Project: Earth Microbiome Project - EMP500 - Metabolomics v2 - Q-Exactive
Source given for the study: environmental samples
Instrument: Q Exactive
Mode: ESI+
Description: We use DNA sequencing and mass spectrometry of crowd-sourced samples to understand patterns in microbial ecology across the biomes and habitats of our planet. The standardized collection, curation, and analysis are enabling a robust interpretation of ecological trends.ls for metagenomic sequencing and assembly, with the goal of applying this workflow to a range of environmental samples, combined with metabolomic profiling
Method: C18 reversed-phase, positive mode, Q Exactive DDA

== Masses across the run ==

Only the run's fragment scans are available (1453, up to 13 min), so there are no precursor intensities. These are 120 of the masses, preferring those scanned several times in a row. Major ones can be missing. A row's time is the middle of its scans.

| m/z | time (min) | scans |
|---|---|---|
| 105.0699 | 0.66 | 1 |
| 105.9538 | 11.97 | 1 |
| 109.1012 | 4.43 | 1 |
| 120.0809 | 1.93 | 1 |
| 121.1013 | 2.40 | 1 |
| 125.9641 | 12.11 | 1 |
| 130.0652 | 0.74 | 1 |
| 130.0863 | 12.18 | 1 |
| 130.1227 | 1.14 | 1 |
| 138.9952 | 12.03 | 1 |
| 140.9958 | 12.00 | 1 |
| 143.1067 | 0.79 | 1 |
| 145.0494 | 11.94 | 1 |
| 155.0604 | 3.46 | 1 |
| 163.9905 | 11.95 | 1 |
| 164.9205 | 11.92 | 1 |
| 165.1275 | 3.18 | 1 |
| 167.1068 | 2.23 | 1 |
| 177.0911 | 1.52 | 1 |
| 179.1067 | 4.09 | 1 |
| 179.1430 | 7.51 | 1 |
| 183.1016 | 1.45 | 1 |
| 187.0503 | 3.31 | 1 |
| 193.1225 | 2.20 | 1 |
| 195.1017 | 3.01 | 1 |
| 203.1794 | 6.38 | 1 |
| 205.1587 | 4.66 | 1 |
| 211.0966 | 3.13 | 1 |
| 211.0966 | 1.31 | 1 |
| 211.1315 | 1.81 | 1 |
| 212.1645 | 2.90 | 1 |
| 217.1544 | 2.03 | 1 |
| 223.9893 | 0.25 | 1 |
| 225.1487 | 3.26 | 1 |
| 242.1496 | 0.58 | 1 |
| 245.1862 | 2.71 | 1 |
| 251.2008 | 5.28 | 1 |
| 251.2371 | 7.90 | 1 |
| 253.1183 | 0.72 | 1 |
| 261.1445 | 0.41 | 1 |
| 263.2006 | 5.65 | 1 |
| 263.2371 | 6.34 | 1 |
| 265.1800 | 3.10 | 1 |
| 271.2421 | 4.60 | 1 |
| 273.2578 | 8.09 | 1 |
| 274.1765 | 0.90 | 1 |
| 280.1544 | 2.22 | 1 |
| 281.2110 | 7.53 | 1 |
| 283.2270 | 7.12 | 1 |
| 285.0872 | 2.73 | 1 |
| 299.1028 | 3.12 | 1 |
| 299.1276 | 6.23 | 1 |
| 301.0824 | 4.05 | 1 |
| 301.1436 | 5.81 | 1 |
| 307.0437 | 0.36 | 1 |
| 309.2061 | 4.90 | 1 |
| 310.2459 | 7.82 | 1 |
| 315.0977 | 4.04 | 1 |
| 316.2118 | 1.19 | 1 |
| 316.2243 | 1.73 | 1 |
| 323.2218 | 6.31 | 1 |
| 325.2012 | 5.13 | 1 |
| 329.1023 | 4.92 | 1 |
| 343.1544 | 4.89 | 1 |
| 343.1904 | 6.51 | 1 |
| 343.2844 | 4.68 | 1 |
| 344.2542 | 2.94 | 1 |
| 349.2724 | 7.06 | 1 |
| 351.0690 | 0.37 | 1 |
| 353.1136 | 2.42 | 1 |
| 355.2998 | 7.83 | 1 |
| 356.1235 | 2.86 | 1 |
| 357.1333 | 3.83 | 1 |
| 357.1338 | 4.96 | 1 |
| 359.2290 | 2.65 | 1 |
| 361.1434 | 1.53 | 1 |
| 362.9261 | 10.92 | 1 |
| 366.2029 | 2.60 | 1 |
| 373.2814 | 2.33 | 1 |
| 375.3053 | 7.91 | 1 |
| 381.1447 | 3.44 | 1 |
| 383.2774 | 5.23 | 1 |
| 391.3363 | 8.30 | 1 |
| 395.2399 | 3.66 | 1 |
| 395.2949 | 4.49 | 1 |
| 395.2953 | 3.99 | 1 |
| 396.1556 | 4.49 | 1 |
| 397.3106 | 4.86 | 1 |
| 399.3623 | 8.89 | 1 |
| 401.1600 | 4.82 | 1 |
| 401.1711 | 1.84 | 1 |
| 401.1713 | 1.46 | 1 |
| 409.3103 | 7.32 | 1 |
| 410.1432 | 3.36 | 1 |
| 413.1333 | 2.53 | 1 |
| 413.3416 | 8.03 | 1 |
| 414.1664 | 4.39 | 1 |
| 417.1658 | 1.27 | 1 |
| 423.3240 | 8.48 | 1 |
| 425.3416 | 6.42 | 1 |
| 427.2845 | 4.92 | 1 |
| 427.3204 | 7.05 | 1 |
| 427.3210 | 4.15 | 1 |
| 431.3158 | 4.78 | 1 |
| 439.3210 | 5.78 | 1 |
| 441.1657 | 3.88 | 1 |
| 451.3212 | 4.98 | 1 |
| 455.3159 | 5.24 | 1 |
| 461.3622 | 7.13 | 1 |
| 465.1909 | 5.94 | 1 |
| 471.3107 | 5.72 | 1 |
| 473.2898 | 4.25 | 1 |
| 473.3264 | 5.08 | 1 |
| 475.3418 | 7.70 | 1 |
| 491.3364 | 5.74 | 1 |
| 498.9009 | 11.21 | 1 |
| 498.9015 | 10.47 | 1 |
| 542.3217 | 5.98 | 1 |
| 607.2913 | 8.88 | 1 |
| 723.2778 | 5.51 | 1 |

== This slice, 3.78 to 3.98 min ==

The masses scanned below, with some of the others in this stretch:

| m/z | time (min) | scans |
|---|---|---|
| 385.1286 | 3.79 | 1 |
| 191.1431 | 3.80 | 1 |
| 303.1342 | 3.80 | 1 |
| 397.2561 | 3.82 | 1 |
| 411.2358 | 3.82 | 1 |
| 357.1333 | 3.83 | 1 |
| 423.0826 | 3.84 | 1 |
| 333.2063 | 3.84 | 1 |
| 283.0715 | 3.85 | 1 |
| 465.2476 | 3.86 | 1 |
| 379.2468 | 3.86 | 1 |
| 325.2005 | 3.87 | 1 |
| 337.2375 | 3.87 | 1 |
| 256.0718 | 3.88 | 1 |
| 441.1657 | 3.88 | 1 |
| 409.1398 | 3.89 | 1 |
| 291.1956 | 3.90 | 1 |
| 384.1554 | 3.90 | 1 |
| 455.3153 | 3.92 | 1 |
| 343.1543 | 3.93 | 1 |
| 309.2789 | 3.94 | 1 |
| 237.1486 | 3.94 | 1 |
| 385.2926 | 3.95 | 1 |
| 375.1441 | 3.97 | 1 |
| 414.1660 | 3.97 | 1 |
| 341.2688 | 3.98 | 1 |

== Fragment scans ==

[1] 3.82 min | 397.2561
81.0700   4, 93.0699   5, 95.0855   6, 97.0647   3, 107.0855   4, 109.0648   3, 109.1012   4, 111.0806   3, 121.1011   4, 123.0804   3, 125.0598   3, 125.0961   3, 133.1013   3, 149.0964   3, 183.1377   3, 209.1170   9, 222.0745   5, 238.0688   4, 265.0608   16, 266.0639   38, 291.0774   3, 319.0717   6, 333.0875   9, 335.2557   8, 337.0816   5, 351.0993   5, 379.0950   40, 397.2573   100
By mass alone: 109.1012 C8H13+, 107.0855 C8H11+, 95.0855 C7H11+, 93.0699 C7H9+, 81.0700 C6H9+.

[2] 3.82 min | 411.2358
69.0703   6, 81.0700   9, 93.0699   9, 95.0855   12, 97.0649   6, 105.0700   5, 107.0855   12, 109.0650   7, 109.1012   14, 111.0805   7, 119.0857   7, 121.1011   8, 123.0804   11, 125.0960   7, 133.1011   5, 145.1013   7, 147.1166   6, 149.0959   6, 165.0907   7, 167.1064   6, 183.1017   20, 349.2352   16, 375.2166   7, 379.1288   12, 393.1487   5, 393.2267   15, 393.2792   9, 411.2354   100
Best ion formula, uncertain: C20H36NaO7+. This ion alone may not settle the call.

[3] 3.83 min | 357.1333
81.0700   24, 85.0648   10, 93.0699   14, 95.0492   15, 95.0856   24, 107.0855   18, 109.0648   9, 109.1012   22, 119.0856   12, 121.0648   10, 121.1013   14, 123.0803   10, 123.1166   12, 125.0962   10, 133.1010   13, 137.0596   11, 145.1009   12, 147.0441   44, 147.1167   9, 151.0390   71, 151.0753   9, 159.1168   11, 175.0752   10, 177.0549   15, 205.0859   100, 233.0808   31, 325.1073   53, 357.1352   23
Assigned ions: 205.0859 C12H13O3+, 151.0390 C8H7O3+. Ion formula C20H21O6+; adduct and structure open.

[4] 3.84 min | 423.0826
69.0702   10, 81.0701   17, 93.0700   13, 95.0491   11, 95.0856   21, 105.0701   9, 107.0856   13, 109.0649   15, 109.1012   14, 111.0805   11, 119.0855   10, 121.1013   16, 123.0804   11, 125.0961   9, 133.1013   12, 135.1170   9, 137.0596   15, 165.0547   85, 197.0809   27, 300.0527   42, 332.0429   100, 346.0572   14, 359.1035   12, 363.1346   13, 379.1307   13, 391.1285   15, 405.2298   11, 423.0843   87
Tentative formulas, best first: C21H15N2O8+ 0.65. Top candidate: [M+H]+ of C21H14N2O8. By mass alone: 109.1012 C8H13+, 109.0649 C7H9O+, 107.0856 C8H11+, 95.0856 C7H11+, 81.0701 C6H9+.

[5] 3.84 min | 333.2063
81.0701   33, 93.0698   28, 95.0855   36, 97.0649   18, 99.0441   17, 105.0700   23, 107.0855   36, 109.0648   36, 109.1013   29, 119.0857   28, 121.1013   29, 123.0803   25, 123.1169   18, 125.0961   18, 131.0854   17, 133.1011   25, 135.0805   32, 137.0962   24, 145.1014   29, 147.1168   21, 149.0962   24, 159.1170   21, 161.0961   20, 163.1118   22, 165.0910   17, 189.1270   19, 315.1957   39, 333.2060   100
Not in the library, but it fragments like a known compound (CC(C(=O)O)C1CCC2(C)C3C(=O)C=C4C(CCC(=O)C4(C)C)C3(C)CCC12C) offset by -68.0626 = -C5H8. (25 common, 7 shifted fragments) So [M+H]+ of C20H28O4. The formula is firmer than the structure.

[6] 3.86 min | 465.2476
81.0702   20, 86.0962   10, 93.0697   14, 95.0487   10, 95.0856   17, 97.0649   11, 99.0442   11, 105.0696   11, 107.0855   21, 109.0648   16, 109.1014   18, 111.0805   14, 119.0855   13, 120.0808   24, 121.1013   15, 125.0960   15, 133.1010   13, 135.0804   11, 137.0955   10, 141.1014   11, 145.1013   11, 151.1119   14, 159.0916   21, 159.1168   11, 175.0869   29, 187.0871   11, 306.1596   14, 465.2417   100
By mass alone: 159.0916 C10H11N2+, 120.0808 C8H10N+, 109.1014 C8H13+, 107.0855 C8H11+, 81.0702 C6H9+. Possible markers: 159.0916 (tryptophan immonium), 120.0808 (phenylalanine immonium).

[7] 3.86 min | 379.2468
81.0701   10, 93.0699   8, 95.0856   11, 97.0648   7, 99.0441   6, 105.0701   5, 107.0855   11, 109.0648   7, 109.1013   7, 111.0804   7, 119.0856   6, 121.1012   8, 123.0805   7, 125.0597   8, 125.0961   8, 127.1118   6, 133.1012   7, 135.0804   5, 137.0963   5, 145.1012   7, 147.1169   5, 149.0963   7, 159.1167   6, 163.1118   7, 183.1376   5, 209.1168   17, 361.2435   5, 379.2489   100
Assigned ions: 209.1168 C12H17O3+, 107.0855 C8H11+, 95.0856 C7H11+, 81.0701 C6H9+. Likely formula C22H34O5 ([M+H]+, ion C22H35O5+).

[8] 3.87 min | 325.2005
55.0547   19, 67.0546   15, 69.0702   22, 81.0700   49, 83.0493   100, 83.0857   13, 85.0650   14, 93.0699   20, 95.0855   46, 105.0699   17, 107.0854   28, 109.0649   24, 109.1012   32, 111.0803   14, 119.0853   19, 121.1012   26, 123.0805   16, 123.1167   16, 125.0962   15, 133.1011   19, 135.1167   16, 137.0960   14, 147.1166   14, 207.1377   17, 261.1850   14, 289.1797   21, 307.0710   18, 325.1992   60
Ion formula C18H29O5+; adduct and structure open.

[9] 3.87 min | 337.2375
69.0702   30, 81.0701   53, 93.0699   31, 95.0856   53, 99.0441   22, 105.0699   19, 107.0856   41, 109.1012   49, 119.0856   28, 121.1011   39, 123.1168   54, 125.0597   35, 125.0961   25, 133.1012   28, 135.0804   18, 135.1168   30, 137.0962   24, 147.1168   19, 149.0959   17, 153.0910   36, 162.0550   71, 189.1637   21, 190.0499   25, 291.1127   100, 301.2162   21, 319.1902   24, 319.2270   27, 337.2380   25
Assigned ions: 123.1168 C9H15+, 95.0856 C7H11+, 81.0701 C6H9+. Ion formula C20H33O4+; adduct and structure open.

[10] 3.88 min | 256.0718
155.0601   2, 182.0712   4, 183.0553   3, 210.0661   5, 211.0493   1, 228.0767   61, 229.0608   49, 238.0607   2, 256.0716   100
Likely formula C13H9N3O3 ([M+H]+, ion C13H10N3O3+).
Structure candidates for C13H9N3O3 [M+H]+, most likely first: 1-carbamoyl-9H-pyrido[3,4-b]indole-3-carboxylic acid, NC(=O)c1nc(C(=O)O)cc2c1[nH]c1ccccc12: 48%; not listed: 52%

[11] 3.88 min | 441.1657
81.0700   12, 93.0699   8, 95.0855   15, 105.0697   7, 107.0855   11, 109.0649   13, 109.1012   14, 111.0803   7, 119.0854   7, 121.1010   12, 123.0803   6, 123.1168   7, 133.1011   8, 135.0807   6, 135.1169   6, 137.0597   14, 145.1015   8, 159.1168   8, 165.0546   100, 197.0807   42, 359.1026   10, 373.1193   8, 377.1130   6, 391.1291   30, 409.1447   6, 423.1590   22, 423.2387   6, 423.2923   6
Best ion formula, uncertain: C23H25N2O7+.

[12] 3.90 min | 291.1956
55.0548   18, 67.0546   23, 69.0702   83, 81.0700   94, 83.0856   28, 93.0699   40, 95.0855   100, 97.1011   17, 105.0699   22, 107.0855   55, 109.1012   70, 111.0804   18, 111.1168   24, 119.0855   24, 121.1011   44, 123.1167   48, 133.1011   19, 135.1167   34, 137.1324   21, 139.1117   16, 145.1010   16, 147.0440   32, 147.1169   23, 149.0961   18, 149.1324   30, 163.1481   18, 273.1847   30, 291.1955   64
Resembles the [M+H]+ spectrum of FA 18:4 (m/z 277.2162); the precursor differs by +O -H2. 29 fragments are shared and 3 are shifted. Ion C18H27O3+, neutral C18H26O3. Probably CH2 oxidized to a carbonyl; the site is not known. The link is tentative.

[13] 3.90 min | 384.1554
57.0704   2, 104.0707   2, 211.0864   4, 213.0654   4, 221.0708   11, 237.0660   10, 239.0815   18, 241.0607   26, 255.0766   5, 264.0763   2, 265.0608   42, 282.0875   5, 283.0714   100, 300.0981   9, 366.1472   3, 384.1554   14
Likely formula C20H21N3O5 ([M+H]+, ion C20H22N3O5+).

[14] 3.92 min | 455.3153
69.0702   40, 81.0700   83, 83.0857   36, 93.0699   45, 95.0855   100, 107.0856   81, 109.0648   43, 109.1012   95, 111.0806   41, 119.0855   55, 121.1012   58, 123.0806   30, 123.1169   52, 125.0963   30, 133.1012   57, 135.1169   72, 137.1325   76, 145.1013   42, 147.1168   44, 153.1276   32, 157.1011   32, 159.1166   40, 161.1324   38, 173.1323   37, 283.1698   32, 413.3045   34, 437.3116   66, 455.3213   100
Fragments: 109.1012 C8H13+, 95.0855 C7H11+. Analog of 11-Keto-beta-boswellic acid (CC1CCC2(C)CCC3(C)C(=CC(=O)C4C5(C)CCC(O)C(C)(C(=O)O)C5CCC43C)C2C1C); mass difference -16.0313, -CH4. (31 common, 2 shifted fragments) That gives C29H42O4 ([M+H]+). Treat the relationship as a lead only.

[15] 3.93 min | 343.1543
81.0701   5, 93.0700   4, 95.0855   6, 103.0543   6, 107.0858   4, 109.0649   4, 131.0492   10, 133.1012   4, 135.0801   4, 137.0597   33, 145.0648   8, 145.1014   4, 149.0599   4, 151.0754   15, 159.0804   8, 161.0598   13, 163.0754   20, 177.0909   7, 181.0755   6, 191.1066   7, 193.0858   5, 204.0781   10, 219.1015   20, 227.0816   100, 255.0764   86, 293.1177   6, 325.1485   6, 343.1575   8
Best ion formula, uncertain: C20H23O5+. Much of the strong signal is not assigned to this ion.

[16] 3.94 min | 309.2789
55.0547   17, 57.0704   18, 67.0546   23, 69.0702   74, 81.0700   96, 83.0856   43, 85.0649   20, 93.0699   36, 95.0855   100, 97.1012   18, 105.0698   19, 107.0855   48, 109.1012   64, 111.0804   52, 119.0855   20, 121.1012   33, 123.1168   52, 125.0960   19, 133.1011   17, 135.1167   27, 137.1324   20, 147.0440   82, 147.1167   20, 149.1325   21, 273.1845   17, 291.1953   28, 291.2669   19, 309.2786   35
Assigned ions: 109.1012 C8H13+, 95.0855 C7H11+, 81.0700 C6H9+, 69.0702 C5H9+. Ion formula C20H37O2+; adduct and structure open.

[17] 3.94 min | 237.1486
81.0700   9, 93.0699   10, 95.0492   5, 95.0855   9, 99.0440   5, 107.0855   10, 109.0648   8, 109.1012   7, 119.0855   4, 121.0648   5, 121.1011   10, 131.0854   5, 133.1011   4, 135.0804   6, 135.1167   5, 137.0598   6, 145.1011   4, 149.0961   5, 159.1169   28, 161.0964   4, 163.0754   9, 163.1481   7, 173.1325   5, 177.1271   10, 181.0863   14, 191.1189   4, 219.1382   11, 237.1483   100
Assigned ions: 219.1382 C14H19O2+, 181.0863 C10H13O3+, 159.1169 C12H15+, 107.0855 C8H11+. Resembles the [M+H]+ spectrum of Walleminone (C=C1CC(O)C(O)C(C)C(=O)CC2C1CC2(C)C, m/z 253.1798); the precursor differs by -CH4. (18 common, 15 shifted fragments) That gives C14H20O3 ([M+H]+). The scaffold is a hypothesis.

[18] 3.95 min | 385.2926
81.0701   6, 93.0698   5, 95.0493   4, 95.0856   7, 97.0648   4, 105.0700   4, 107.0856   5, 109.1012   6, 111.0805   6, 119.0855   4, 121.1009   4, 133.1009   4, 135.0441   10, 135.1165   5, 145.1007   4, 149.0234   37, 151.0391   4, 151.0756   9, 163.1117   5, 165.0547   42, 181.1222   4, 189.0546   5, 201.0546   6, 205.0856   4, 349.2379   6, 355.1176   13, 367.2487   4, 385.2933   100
By mass alone: 151.0756 C9H11O2+, 111.0805 C7H11O+, 109.1012 C8H13+, 95.0856 C7H11+, 81.0701 C6H9+.

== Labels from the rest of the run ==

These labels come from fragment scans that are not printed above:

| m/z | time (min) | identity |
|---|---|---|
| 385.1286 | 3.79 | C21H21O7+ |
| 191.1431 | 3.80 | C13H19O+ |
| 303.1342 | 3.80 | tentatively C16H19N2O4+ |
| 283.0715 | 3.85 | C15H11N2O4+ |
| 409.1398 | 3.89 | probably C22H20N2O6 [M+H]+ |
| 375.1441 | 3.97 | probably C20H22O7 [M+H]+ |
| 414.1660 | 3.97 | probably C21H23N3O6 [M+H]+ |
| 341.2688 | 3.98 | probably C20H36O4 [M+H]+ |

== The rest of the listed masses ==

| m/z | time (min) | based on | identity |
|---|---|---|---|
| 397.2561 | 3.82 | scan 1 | unknown |
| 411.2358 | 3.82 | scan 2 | tentatively C20H36NaO7+ |
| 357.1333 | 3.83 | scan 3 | C20H21O6+ |
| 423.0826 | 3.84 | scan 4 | unknown |
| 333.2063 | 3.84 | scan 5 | probably C20H28O4 [M+H]+ |
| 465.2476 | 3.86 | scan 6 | unknown |
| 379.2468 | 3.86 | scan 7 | probably C22H34O5 [M+H]+ |
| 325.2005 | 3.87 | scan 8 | C18H29O5+ |
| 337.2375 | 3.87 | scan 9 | C20H33O4+ |
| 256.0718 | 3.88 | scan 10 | probably C13H9N3O3 [M+H]+ |
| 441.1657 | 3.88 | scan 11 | tentatively C23H25N2O7+ |
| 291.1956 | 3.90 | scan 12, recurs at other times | probably C18H26O3 [M+H]+ (perhaps background, or a peak's tail) |
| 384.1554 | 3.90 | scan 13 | probably C20H21N3O5 [M+H]+ |
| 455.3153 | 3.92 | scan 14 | probably C29H42O4 [M+H]+ |
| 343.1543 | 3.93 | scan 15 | tentatively C20H23O5+ (the spectrum may be mixed) |
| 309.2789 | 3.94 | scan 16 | C20H37O2+ |
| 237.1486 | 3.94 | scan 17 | probably C14H20O3 [M+H]+ |
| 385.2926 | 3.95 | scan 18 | unknown |